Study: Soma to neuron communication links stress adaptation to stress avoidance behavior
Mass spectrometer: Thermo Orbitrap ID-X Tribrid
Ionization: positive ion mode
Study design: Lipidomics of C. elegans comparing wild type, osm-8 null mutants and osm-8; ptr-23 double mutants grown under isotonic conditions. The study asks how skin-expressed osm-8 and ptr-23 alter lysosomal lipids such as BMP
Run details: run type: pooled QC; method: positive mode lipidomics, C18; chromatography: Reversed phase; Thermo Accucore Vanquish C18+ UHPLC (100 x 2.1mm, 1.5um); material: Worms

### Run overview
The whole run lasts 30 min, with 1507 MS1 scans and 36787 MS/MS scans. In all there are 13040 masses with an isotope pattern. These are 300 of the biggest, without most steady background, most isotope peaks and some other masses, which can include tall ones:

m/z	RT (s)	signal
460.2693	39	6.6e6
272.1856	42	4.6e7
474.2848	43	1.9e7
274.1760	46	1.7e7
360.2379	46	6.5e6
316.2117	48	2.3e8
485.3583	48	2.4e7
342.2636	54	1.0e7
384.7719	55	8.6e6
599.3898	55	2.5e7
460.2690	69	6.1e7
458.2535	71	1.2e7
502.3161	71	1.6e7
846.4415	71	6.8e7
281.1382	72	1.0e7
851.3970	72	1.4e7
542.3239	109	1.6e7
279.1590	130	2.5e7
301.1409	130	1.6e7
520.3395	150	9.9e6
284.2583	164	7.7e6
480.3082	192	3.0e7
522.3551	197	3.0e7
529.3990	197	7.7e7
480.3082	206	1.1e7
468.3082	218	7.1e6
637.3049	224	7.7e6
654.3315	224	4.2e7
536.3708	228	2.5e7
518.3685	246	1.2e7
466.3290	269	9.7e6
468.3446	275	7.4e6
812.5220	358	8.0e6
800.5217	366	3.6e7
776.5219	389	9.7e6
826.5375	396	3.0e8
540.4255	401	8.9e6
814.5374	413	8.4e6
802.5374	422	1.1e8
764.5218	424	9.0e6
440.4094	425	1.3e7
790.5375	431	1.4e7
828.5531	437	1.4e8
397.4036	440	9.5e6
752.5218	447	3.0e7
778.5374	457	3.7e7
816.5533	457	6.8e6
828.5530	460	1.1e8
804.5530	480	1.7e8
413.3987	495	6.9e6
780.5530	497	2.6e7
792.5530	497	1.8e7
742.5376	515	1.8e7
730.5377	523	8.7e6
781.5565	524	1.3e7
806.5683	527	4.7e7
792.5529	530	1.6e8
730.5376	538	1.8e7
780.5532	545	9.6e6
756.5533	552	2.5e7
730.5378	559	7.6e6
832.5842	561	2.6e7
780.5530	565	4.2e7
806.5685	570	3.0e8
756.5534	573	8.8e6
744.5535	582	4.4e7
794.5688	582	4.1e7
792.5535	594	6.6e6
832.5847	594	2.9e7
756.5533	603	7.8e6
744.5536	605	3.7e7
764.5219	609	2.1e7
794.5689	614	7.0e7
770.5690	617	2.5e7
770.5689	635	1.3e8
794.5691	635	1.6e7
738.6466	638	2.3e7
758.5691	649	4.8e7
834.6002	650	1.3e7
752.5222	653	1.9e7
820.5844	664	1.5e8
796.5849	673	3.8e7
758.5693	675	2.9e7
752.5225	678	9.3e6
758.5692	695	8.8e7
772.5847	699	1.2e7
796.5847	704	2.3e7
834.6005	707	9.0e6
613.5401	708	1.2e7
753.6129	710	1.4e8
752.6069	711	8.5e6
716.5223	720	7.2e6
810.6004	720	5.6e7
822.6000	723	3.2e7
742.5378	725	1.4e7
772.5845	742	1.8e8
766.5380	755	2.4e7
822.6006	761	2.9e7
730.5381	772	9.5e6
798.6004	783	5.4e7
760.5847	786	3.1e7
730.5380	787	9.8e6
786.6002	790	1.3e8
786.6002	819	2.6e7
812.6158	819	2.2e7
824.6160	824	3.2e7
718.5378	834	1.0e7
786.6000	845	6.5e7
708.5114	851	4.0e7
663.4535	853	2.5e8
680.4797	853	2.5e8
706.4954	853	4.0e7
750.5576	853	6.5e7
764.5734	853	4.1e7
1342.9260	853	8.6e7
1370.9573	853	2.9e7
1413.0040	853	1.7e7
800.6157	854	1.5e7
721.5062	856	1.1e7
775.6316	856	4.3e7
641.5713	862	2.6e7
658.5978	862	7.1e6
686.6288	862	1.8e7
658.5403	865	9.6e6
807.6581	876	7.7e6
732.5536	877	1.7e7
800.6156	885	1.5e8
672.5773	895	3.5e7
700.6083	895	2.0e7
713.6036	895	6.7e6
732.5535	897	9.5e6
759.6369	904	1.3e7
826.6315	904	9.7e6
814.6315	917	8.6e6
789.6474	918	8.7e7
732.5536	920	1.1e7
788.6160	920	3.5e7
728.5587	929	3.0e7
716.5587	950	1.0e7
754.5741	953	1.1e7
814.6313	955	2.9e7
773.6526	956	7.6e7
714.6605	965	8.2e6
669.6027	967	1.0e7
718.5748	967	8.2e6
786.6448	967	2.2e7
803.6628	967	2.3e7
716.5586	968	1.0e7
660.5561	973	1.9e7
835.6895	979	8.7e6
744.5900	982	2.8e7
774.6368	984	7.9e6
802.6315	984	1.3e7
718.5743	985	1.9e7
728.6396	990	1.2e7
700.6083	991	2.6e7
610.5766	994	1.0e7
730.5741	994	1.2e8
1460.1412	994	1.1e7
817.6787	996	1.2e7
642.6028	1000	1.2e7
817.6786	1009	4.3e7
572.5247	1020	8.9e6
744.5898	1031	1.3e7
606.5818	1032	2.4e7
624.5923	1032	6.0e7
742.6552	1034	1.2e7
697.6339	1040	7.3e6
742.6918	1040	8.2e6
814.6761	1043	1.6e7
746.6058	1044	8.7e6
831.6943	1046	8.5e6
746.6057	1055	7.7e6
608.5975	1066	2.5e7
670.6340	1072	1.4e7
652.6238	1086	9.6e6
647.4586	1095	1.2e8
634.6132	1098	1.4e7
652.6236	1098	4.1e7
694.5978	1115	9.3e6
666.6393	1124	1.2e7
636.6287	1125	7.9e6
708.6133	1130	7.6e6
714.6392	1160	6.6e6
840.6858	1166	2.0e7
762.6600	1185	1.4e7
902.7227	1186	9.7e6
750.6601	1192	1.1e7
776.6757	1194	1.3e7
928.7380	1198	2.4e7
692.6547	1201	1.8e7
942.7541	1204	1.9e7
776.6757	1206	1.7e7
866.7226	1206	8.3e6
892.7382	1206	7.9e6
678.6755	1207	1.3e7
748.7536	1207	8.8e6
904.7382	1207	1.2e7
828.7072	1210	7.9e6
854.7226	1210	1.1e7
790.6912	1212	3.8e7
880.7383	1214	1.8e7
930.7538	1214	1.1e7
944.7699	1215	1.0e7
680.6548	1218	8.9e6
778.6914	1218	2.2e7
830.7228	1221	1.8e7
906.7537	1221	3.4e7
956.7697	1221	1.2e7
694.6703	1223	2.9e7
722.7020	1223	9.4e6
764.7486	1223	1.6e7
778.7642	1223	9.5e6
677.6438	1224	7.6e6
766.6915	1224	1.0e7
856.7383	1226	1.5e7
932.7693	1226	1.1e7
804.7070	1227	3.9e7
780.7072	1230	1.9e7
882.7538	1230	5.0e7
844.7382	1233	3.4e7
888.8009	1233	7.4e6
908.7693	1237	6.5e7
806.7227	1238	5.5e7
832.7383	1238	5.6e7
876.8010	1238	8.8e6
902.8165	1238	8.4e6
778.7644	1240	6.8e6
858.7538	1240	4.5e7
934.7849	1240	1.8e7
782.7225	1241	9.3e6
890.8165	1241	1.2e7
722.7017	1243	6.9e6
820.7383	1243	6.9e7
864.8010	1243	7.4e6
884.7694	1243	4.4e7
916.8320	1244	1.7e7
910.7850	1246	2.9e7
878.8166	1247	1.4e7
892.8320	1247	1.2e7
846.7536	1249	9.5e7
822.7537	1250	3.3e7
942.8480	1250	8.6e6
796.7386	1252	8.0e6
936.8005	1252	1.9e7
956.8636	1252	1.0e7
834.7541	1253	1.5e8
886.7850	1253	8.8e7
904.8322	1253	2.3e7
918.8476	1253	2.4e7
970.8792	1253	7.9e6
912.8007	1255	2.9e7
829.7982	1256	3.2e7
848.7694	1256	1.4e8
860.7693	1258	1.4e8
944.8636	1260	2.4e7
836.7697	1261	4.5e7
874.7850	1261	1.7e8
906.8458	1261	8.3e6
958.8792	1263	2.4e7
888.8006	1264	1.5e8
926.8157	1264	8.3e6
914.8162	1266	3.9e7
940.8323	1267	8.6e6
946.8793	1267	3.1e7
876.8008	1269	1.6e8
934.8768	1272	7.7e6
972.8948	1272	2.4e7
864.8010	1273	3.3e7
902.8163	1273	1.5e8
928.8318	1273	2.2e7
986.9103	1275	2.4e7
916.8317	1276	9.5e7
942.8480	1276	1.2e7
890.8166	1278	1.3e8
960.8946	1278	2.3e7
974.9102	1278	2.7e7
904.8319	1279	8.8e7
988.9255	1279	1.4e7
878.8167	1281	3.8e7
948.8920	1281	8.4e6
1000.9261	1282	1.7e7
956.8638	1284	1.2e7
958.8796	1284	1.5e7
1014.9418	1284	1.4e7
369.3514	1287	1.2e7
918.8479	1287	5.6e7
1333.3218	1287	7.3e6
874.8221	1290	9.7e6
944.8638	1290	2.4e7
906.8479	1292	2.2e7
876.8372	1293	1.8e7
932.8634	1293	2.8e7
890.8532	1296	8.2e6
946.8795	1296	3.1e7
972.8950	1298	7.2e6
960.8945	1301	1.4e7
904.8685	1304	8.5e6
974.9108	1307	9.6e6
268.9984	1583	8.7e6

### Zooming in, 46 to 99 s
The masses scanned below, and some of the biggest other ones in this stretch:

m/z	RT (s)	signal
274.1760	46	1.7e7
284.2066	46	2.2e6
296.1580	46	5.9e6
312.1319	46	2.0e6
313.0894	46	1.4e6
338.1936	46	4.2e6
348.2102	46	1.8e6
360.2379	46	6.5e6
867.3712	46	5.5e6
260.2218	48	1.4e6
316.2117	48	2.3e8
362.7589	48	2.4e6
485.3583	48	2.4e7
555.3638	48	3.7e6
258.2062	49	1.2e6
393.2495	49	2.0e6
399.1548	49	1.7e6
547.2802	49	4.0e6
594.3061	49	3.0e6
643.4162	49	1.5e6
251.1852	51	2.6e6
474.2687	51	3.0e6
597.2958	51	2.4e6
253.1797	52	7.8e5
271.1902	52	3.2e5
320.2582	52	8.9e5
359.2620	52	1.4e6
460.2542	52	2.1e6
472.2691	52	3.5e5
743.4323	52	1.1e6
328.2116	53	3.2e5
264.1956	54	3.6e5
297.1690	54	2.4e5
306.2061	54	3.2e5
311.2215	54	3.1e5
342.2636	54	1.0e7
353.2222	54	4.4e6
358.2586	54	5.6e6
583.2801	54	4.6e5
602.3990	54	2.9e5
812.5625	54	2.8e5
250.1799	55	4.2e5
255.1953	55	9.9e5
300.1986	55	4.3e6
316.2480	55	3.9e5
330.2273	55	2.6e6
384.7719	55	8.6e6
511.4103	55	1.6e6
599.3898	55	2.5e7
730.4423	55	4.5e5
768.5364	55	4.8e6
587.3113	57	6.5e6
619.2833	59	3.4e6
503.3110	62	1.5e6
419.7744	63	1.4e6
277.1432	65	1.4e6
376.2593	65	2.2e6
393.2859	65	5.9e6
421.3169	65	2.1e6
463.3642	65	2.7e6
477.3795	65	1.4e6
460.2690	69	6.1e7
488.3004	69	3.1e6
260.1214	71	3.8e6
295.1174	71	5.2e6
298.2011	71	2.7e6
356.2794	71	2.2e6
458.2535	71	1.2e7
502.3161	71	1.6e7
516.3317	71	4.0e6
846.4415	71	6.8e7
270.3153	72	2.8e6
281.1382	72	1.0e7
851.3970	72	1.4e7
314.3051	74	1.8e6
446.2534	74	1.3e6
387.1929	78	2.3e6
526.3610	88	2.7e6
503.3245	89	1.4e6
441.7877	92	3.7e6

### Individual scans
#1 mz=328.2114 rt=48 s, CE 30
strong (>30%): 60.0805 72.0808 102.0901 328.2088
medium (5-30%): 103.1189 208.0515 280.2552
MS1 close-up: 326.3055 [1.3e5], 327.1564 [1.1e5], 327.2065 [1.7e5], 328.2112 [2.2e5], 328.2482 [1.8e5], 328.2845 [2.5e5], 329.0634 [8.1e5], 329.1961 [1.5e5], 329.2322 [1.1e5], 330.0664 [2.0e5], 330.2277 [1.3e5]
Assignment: Ion formula probably C17H30NO5+. This scan alone may not settle the call. The spectrum may be mixed.

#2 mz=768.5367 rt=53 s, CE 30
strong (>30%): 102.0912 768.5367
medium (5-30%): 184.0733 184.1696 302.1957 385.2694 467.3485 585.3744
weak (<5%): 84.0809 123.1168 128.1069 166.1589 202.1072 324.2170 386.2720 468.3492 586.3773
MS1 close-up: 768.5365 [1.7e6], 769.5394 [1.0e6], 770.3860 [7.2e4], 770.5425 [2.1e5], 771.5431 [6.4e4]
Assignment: Low-mass fragments fit 166.1589 C11H20N+, 128.1069 C7H14NO+, 123.1168 C9H15+, 102.0912 C5H12NO+, 84.0809 C5H10N+.

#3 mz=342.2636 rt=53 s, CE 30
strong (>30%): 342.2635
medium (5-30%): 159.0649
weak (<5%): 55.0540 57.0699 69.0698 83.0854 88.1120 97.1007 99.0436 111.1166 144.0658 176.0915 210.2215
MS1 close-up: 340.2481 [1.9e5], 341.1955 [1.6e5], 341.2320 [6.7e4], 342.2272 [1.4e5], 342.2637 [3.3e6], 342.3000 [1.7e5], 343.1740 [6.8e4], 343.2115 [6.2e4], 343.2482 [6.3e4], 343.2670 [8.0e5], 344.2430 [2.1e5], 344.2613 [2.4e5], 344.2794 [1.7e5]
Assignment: The ion is C19H36NO4+. Confidence 0.97.
Annotated peaks:
55.0540: C4H7+
57.0699: C4H9+
69.0698: C5H9+
83.0854: C6H11+
88.1120: C5H14N+
97.1007: C7H13+
99.0436: C5H7O2+
111.1166: C8H15+
144.0658: C6H10NO3+ loss of C13H26O
159.0649: C7H11O4+ loss of C12H25N
176.0915: C7H14NO4+ loss of C12H22
210.2215: C14H28N+ loss of C5H8O4
342.2635: C19H36NO4+ (precursor)

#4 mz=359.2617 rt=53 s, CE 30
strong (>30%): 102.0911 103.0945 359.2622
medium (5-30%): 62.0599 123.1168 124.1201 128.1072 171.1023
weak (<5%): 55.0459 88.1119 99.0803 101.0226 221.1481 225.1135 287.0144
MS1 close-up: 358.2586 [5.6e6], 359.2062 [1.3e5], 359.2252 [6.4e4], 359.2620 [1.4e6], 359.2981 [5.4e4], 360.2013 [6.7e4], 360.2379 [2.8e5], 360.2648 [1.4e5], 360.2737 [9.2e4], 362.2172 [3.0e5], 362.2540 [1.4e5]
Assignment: Likely formula C19H35NO5 ([M+H]+, ion C19H36NO5+). What was isolated is the M+1 isotope of that ion. Confidence 0.87.

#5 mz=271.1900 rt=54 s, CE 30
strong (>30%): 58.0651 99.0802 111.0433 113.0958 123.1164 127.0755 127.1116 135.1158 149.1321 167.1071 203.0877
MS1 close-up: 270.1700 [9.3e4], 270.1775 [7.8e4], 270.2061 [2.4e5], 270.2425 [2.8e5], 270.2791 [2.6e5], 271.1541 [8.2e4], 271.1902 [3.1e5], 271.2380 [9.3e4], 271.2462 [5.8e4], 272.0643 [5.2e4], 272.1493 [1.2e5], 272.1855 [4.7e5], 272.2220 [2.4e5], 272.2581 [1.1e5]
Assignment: Ion formula probably C15H27O4+. Confidence 0.77.
Annotated peaks:
99.0802: C6H11O+ loss of C9H16O3
111.0433: C6H7O2+ loss of C9H20O2
113.0958: C7H13O+ loss of C8H14O3
123.1164: C9H15+ loss of C6H12O4
127.0755: C7H11O2+ loss of C8H16O2
127.1116: C8H15O+ loss of C7H12O3
135.1158: C10H15+ loss of C5H12O4
149.1321: C11H17+ loss of C4H10O4
167.1071: C10H15O2+ loss of C5H12O2

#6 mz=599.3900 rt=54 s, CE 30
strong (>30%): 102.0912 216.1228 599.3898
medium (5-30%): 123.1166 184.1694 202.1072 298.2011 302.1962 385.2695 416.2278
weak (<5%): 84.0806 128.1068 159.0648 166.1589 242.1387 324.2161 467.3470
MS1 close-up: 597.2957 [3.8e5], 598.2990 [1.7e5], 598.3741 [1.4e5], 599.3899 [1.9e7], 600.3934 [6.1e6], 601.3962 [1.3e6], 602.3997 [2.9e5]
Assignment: Ranked ion formulas (unconfirmed): C31H55N2O9+, score 0.78. Assuming C31H55N2O9+: assigned ions: 416.2278 C20H34NO8+, 385.2695 C20H37N2O5+, 302.1962 C15H28NO5+, 298.2011 C16H28NO4+, 216.1228 C10H18NO4+, 202.1072 C9H16NO4+, 184.1694 C11H22NO+, 128.1068 C7H14NO+, 123.1166 C9H15+, 102.0912 C5H12NO+, 84.0806 C5H10N+.

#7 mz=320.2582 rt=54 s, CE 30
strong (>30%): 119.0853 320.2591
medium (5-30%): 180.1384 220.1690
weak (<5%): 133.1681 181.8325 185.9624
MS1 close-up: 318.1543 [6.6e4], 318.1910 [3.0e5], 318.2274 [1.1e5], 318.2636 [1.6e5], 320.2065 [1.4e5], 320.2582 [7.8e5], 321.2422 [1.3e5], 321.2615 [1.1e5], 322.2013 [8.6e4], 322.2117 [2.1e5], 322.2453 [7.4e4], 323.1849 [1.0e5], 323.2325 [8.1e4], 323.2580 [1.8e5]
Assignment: Likely formula C20H33NO2 ([M+H]+, ion C20H34NO2+). Confidence 0.71.
Annotated peaks:
119.0853: C9H11+
180.1384: C11H18NO+ loss of C9H16O
220.1690: C14H22NO+ loss of C6H12O
320.2591: C20H34NO2+ (precursor)

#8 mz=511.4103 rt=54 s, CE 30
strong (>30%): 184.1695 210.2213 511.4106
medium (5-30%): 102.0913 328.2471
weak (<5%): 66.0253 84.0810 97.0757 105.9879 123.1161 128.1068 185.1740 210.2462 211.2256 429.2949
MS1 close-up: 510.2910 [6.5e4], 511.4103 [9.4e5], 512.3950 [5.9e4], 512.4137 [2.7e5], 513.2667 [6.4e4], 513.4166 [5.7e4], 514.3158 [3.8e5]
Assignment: The ion is best explained as C29H55N2O5+.
Annotated peaks:
84.0810: C5H10N+
97.0757: C5H9N2+
102.0913: C5H12NO+
128.1068: C7H14NO+
184.1695: C11H22NO+
210.2213: C14H28N+
328.2471: C18H34NO4+ loss of C11H21NO
511.4106: C29H55N2O5+ (precursor)

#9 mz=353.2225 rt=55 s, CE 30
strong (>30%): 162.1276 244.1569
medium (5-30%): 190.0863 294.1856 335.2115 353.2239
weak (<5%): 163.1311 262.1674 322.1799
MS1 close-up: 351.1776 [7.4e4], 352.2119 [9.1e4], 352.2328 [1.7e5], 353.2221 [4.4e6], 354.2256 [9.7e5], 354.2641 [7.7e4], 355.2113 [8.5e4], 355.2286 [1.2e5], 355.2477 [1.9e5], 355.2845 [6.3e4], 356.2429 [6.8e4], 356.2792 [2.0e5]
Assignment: The ion is C22H29N2O2+. Confidence 1.00. Likely class: Oxazinanes.
Annotated peaks:
162.1276: C11H16N+ loss of C11H13NO2
190.0863: C11H12NO2+ loss of C11H17N
244.1569: C15H20N2O+•
294.1856: C20H24NO+ loss of C2H5NO
335.2115: C22H27N2O+ loss of H2O
353.2239: C22H29N2O2+ (precursor)

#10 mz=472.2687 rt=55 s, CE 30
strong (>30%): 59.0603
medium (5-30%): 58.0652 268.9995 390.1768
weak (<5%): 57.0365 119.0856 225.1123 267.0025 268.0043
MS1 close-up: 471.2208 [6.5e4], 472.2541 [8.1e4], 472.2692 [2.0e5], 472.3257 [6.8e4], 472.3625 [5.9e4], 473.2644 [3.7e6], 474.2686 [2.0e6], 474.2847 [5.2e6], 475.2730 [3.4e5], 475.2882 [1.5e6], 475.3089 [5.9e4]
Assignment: Low-mass fragments fit 59.0603 C2H7N2+, 58.0652 C3H8N+. The spectrum may be mixed.

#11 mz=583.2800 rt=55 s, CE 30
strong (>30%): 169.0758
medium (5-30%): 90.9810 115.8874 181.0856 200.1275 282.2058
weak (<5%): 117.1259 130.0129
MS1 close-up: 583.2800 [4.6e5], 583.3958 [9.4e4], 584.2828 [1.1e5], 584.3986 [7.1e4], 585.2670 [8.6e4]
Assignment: Ranked ion formulas (unconfirmed): C35H39N2O6+, score 0.63; C27H43N4O8S+, score 0.11. If right, neutral C35H38N2O6, [M+H]+. Assuming C35H39N2O6+: peaks explained: 282.2058 C16H28NO3+, 200.1275 C10H18NO3+, 181.0856 C10H13O3+, 169.0758 C11H9N2+, 130.0129 C4H4NO4+.

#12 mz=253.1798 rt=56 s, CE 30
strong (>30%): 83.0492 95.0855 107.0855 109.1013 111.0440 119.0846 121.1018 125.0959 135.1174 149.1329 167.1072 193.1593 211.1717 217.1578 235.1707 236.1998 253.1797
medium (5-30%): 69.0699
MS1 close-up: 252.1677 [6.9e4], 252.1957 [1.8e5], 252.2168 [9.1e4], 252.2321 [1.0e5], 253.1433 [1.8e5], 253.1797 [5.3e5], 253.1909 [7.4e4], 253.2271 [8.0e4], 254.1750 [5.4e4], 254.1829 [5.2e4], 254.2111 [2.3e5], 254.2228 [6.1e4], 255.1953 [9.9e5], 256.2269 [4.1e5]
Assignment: The ion is C15H25O3+. Confidence 0.99.
Annotated peaks:
69.0699: C5H9+ loss of C10H16O3
83.0492: C5H7O+ loss of C10H18O2
95.0855: C7H11+ loss of C8H14O3
107.0855: C8H11+ loss of C7H14O3
109.1013: C8H13+ loss of C7H12O3
111.0440: C6H7O2+ loss of C9H18O
119.0846: C9H11+ loss of C6H14O3
121.1018: C9H13+ loss of C6H12O3
125.0959: C8H13O+ loss of C7H12O2
135.1174: C10H15+ loss of C5H10O3
149.1329: C11H17+ loss of C4H8O3
167.1072: C10H15O2+ loss of C5H10O
193.1593: C13H21O+ loss of C2H4O2
217.1578: C15H21O+ loss of 2 H2O
253.1797: C15H25O3+ (precursor)

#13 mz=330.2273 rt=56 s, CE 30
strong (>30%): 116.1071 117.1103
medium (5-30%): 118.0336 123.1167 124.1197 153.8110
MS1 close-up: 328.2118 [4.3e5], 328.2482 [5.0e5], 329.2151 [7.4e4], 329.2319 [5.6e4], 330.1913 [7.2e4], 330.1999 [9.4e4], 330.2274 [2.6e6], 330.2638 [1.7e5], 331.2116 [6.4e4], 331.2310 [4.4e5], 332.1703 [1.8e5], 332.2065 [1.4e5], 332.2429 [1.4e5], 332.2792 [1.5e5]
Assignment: Ion formula probably C17H32NO5+. Confidence 0.84.
Annotated peaks:
116.1071: C6H14NO+
123.1167: C9H15+

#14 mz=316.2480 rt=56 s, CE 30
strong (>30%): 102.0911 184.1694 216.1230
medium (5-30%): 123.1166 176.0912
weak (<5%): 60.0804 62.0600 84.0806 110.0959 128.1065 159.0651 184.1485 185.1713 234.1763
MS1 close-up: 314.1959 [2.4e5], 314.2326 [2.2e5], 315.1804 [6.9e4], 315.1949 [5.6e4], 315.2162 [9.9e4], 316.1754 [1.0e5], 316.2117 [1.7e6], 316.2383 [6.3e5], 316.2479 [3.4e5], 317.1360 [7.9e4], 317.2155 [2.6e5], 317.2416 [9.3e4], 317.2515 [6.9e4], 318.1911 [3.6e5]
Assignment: Ion formula probably C17H34NO4+. Confidence 0.55. The spectrum may be mixed.
Annotated peaks:
84.0806: C5H10N+
102.0911: C5H12NO+
123.1166: C9H15+ loss of C8H19NO4
159.0651: C7H11O4+ loss of C10H23N
176.0912: C7H14NO4+ loss of C10H20
184.1694: C11H22NO+ loss of C6H12O3
216.1230: C10H18NO4+ loss of C7H16

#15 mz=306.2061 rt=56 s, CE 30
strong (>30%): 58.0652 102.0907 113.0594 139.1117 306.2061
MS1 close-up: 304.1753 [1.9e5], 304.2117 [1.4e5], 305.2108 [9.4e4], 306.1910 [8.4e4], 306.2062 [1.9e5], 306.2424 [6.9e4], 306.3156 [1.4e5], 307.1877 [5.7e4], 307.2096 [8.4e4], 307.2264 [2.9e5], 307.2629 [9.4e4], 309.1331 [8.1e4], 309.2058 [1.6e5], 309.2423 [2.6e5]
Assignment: Likely prosidol, CCOCCN1CCC(OC(=O)CC)(c2ccccc2)CC1 or a close isomer (C18H27NO3, [M+H]+). Confidence 0.72. Likely class: Piperidines. The spectrum may be mixed.
Annotated peaks:
58.0652: C3H8N+
102.0907: C5H12NO+
113.0594: C6H9O2+ loss of C12H19NO
139.1117: C9H15O+ loss of C9H13NO2
306.2061: C18H28NO3+ (precursor)
Possible structures for C18H27NO3 [M+H]+ (probability):
prosidol, CCOCCN1CCC(OC(=O)CC)(c2ccccc2)CC1 (38%)
other (62%)

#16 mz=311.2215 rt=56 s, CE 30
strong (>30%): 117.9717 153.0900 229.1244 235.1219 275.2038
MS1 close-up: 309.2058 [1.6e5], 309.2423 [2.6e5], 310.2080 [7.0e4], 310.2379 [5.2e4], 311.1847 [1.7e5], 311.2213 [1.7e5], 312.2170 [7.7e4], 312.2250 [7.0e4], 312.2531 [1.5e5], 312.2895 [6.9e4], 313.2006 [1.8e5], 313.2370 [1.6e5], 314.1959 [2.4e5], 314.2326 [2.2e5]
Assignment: Ion formula probably C18H31O4+. This scan alone may not settle the call.

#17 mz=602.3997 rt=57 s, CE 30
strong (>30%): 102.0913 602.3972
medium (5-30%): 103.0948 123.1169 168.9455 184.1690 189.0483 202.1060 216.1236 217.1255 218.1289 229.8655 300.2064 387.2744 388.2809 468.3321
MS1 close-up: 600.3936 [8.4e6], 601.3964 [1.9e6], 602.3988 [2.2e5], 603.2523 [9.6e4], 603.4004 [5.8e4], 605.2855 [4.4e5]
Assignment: Low-mass fragments fit 123.1169 C9H15+, 102.0913 C5H12NO+.

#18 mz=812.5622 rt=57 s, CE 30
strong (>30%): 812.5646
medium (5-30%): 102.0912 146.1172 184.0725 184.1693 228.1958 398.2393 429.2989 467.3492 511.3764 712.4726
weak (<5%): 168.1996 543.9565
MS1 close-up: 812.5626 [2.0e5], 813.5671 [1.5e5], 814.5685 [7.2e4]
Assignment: Low-mass fragments fit 146.1172 C7H16NO2+, 102.0912 C5H12NO+.

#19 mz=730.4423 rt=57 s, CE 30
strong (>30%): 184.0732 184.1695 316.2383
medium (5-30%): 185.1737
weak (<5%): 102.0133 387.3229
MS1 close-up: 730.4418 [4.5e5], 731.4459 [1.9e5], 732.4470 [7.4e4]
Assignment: Formula only (level 4): ion C41H65NO8P+; adduct uncertain.
Annotated peaks:
184.0732: C5H15NO4P+
184.1695: C11H22NO+
316.2383: C21H32O2+•

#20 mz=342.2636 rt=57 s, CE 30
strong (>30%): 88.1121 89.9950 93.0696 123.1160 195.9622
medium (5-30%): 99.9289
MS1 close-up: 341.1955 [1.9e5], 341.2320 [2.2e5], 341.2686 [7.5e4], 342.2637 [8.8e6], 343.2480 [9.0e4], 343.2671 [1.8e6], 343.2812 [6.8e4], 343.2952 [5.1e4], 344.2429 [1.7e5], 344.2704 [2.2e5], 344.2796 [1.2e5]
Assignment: Ion formula probably C19H36NO4+. Confidence 0.65.
Annotated peaks:
88.1121: C5H14N+
93.0696: C7H9+
123.1160: C9H15+

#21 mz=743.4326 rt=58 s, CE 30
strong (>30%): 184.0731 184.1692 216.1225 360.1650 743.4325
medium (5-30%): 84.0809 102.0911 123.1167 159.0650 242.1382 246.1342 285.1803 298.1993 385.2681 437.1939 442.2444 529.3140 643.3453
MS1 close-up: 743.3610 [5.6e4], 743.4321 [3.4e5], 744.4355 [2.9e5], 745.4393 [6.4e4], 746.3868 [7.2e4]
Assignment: Low-mass fragments fit 159.0650 C7H11O4+, 123.1167 C9H15+, 102.0911 C5H12NO+, 84.0809 C5H10N+. Often a marker: 84.0809 (lysine or pipecolate immonium); isomers are possible.

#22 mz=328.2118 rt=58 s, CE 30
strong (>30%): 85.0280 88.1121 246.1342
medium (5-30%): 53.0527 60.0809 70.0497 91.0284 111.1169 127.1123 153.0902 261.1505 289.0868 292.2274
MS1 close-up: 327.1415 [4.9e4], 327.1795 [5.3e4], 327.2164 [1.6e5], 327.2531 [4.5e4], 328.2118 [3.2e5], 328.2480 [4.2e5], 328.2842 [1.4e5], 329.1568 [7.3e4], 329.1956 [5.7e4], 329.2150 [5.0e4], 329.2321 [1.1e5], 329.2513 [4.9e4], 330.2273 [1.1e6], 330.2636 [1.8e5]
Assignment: Ion formula probably C17H30NO5+. The spectrum may be mixed.

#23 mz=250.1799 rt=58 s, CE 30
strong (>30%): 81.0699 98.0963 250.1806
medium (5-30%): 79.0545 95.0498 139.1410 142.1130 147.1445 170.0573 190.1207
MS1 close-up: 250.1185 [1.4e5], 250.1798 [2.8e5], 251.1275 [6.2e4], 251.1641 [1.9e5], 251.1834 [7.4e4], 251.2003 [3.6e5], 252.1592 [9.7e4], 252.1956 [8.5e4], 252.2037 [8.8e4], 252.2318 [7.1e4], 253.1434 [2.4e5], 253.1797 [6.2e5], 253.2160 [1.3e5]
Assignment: Likely formula C15H23NO2 ([M+H]+, ion C15H24NO2+). Confidence 0.95. Likely class: Phenol ethers.
Annotated peaks:
79.0545: C6H7+ loss of C9H17NO2
81.0699: C6H9+ loss of C9H15NO2
95.0498: C6H7O+ loss of C9H17NO
98.0963: C6H12N+ loss of C9H12O2
250.1806: C15H24NO2+ (precursor)

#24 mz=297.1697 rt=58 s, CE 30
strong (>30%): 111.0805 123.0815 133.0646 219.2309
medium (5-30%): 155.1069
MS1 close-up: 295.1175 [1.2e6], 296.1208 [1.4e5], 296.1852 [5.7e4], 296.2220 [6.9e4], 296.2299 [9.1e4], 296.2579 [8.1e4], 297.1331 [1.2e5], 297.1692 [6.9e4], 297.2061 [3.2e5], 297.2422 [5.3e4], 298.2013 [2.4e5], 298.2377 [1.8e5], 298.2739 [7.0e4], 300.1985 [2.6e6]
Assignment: Ion formula probably C16H25O5+. This ion alone may not settle the call. Confidence 0.76. The spectrum may be mixed.
Annotated peaks:
111.0805: C7H11O+ loss of C9H14O4
133.0646: C9H9O+ loss of C7H16O4
155.1069: C9H15O2+ loss of C7H10O3

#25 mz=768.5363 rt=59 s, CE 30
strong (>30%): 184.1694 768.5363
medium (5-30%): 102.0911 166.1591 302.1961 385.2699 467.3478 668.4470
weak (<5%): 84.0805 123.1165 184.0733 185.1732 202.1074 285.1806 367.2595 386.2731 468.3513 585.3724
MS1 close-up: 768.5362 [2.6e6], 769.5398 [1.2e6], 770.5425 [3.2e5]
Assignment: Ion formula probably C42H70N7O6+. This ion alone may not settle the call. Confidence 0.64.
Annotated peaks:
84.0805: C5H10N+
102.0911: C5H12NO+
123.1165: C9H15+
166.1591: C11H20N+
184.1694: C11H22NO+
285.1806: C14H25N2O4+
668.4470: C36H58N7O5+ loss of C6H12O
768.5363: C42H70N7O6+ (precursor)

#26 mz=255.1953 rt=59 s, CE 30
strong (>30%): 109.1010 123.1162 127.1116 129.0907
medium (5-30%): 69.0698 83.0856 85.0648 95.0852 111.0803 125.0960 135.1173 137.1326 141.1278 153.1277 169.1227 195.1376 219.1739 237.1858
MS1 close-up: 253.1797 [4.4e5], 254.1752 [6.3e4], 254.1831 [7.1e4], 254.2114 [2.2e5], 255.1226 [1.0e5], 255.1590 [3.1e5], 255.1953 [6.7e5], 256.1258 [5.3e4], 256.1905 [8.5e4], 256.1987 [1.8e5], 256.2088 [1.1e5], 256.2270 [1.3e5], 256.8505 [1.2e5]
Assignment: The ion is C15H27O3+. Confidence 1.00.
Annotated peaks:
69.0698: C5H9+ loss of C10H18O3
83.0856: C6H11+ loss of C9H16O3
85.0648: C5H9O+ loss of C10H18O2
95.0852: C7H11+ loss of C8H16O3
109.1010: C8H13+ loss of C7H14O3
111.0803: C7H11O+ loss of C8H16O2
123.1162: C9H15+ loss of C6H12O3
125.0960: C8H13O+ loss of C7H14O2
127.1116: C8H15O+ loss of C7H12O2
129.0907: C7H13O2+ loss of C8H14O
135.1173: C10H15+ loss of C5H12O3
137.1326: C10H17+ loss of C5H10O3
141.1278: C9H17O+ loss of C6H10O2
153.1277: C10H17O+ loss of C5H10O2
169.1227: C10H17O2+ loss of C5H10O
195.1376: C12H19O2+ loss of C3H8O
219.1739: C15H23O+ loss of 2 H2O

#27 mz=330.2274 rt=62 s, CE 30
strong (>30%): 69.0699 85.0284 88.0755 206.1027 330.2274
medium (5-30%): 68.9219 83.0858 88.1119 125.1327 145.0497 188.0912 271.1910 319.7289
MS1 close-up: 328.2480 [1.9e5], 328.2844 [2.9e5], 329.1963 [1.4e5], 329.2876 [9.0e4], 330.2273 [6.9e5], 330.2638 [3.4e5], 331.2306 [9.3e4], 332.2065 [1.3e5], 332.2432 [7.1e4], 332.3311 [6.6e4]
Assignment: The ion is C17H32NO5+. Confidence 0.95.
Annotated peaks:
69.0699: C5H9+
83.0858: C6H11+
85.0284: C4H5O2+
88.0755: C4H10NO+
88.1119: C5H14N+
125.1327: C9H17+
145.0497: C6H9O4+ loss of C11H23NO
188.0912: C8H14NO4+ loss of C9H18O
206.1027: C8H16NO5+ loss of C9H16
330.2274: C17H32NO5+ (precursor)

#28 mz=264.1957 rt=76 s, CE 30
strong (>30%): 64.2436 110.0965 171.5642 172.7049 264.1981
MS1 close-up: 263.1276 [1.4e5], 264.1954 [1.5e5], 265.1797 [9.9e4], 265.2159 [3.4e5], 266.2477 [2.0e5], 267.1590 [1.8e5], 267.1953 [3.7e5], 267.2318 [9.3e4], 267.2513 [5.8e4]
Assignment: Ion formula probably C16H26NO2+. This scan alone may not settle the call.

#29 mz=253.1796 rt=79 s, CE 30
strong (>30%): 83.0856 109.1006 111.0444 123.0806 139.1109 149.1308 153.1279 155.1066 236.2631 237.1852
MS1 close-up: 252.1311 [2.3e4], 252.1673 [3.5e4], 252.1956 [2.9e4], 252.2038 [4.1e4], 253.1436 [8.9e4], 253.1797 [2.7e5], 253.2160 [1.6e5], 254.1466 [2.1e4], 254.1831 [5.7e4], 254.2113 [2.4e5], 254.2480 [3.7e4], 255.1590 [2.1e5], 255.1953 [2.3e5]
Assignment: The ion is C15H25O3+. Confidence 0.97.
Annotated peaks:
83.0856: C6H11+ loss of C9H14O3
109.1006: C8H13+ loss of C7H12O3
111.0444: C6H7O2+ loss of C9H18O
123.0806: C8H11O+ loss of C7H14O2
139.1109: C9H15O+ loss of C6H10O2
153.1279: C10H17O+ loss of C5H8O2
155.1066: C9H15O2+ loss of C6H10O
Possible structures for C15H24O3 [M+H]+ (probability):
furan-2-ylmethyl decanoate, CCCCCCCCCC(=O)OCc1ccco1 (13%)
9-(3,5-dimethylfuran-2-yl)-nonanoic acid, Cc1cc(C)c(CCCCCCCCC(=O)O)o1 (5%)
3-Methyl-5-propyl-2-furanheptanoic acid, CCCc1cc(C)c(CCCCCCC(=O)O)o1 (4%)
other (78%)

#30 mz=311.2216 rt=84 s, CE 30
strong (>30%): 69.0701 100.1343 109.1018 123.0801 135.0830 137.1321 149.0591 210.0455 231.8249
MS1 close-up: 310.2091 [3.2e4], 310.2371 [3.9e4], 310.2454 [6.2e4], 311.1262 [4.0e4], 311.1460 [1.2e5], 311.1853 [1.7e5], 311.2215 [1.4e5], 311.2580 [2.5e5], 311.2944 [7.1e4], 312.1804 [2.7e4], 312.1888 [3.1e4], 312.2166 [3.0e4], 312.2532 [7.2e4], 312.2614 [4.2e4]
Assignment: Ion formula probably C18H31O4+. This scan alone may not settle the call. Confidence 0.86. The spectrum may be mixed.
Annotated peaks:
69.0701: C5H9+
109.1018: C8H13+
123.0801: C8H11O+ loss of C10H20O3
137.1321: C10H17+ loss of C8H14O4
149.0591: C9H9O2+

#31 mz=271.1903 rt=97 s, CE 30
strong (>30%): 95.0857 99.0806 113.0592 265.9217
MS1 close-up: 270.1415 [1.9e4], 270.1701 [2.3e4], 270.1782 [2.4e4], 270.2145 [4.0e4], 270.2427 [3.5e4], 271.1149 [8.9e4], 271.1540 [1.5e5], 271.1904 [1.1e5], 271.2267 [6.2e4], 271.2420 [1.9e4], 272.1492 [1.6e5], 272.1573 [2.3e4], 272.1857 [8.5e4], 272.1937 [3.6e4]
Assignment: The ion is C15H27O4+. Confidence 0.97.
Annotated peaks:
95.0857: C7H11+ loss of C8H16O4
99.0806: C6H11O+ loss of C9H16O3
113.0592: C6H9O2+ loss of C9H18O2

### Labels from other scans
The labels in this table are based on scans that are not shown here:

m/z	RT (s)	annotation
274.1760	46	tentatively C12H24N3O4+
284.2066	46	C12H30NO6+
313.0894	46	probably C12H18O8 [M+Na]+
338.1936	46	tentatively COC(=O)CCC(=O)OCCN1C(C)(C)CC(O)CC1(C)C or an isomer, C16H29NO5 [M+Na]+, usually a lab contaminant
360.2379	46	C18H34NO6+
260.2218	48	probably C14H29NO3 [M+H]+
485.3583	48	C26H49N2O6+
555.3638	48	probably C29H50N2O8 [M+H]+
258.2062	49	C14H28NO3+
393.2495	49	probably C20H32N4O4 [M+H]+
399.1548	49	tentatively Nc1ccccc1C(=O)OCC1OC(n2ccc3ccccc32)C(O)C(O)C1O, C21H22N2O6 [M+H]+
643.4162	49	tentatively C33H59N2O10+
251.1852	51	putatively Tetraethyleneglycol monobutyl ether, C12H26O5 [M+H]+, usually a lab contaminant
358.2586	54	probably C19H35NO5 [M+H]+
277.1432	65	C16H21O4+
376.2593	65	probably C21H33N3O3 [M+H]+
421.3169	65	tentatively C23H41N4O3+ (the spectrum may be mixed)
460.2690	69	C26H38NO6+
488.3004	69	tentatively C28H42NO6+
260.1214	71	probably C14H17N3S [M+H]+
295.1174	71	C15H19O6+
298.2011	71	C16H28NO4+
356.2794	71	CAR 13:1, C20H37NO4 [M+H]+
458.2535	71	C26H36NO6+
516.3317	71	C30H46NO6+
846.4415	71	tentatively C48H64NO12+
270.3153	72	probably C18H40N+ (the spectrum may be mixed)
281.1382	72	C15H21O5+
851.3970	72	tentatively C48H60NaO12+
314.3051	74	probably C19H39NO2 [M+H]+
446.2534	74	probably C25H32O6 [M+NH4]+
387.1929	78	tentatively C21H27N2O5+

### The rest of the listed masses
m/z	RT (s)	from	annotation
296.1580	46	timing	probably [M+Na]+ of the molecule that gives 274.1760 (tentatively C12H23N3O4)
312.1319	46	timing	probably [M+K]+ of the molecule that gives 274.1760 (tentatively C12H23N3O4)
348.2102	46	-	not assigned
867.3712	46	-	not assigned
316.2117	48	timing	probably [M+H]+ of the molecule that gives 338.1936 (tentatively COC(=O)CCC(=O)OCCN1C(C)(C)CC(O)CC1(C)C or an isomer), usually a lab contaminant
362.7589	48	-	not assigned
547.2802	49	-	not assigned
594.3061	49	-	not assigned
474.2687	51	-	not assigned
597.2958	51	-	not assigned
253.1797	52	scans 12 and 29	C15H25O3+
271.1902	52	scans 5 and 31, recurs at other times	tentatively C15H27O4+ (perhaps background, or a peak's tail)
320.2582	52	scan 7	probably C20H33NO2 [M+H]+
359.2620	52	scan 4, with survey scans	probably an isotope peak of 358.2586
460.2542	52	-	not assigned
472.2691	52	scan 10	not assigned
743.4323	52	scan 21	not assigned
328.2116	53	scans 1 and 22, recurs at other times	tentatively C17H30NO5+ (the spectrum may be mixed) (perhaps background, or a peak's tail)
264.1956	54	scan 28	tentatively C16H26NO2+
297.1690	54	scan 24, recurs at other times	tentatively C16H25O5+ (the spectrum may be mixed) (perhaps background, or a peak's tail)
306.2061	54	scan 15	likely prosidol or an isomer, C18H27NO3 [M+H]+ (the spectrum may be mixed)
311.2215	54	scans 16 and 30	tentatively C18H31O4+
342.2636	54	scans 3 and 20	C19H36NO4+
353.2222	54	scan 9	C22H29N2O2+
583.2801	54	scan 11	not assigned
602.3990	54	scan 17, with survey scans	probably an isotope peak of 599.3898
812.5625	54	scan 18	not assigned
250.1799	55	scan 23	probably C15H23NO2 [M+H]+
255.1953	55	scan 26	C15H27O3+
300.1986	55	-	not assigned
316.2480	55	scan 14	tentatively C17H34NO4+ (the spectrum may be mixed)
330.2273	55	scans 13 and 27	tentatively C17H32NO5+
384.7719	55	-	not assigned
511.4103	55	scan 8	C29H55N2O5+
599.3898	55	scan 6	not assigned
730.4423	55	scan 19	C41H65NO8P+
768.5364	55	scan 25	tentatively C42H70N7O6+
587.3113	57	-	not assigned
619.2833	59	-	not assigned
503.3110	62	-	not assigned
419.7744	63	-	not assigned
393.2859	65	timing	probably [M+NH4]+ of the molecule that gives 376.2593 (C21H33N3O3)
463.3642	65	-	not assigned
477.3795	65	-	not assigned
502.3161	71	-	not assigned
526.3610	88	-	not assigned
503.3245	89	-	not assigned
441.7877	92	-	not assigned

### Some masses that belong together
- At 46 s, 2 masses probably come from one molecule, tentatively COC(=O)CCC(=O)OCCN1C(C)(C)CC(O)CC1(C)C or an isomer (C16H29NO5), usually a lab contaminant: 338.1936 [M+Na]+ and 316.2117 [M+H]+.
- At 46 s, 3 masses probably come from one molecule, C12H23N3O4: 274.1760 [M+H]+, 296.1580 [M+Na]+ and 312.1319 [M+K]+.
- At 65 s, 2 masses probably come from one molecule, C21H33N3O3: 376.2593 [M+H]+ and 393.2859 [M+NH4]+.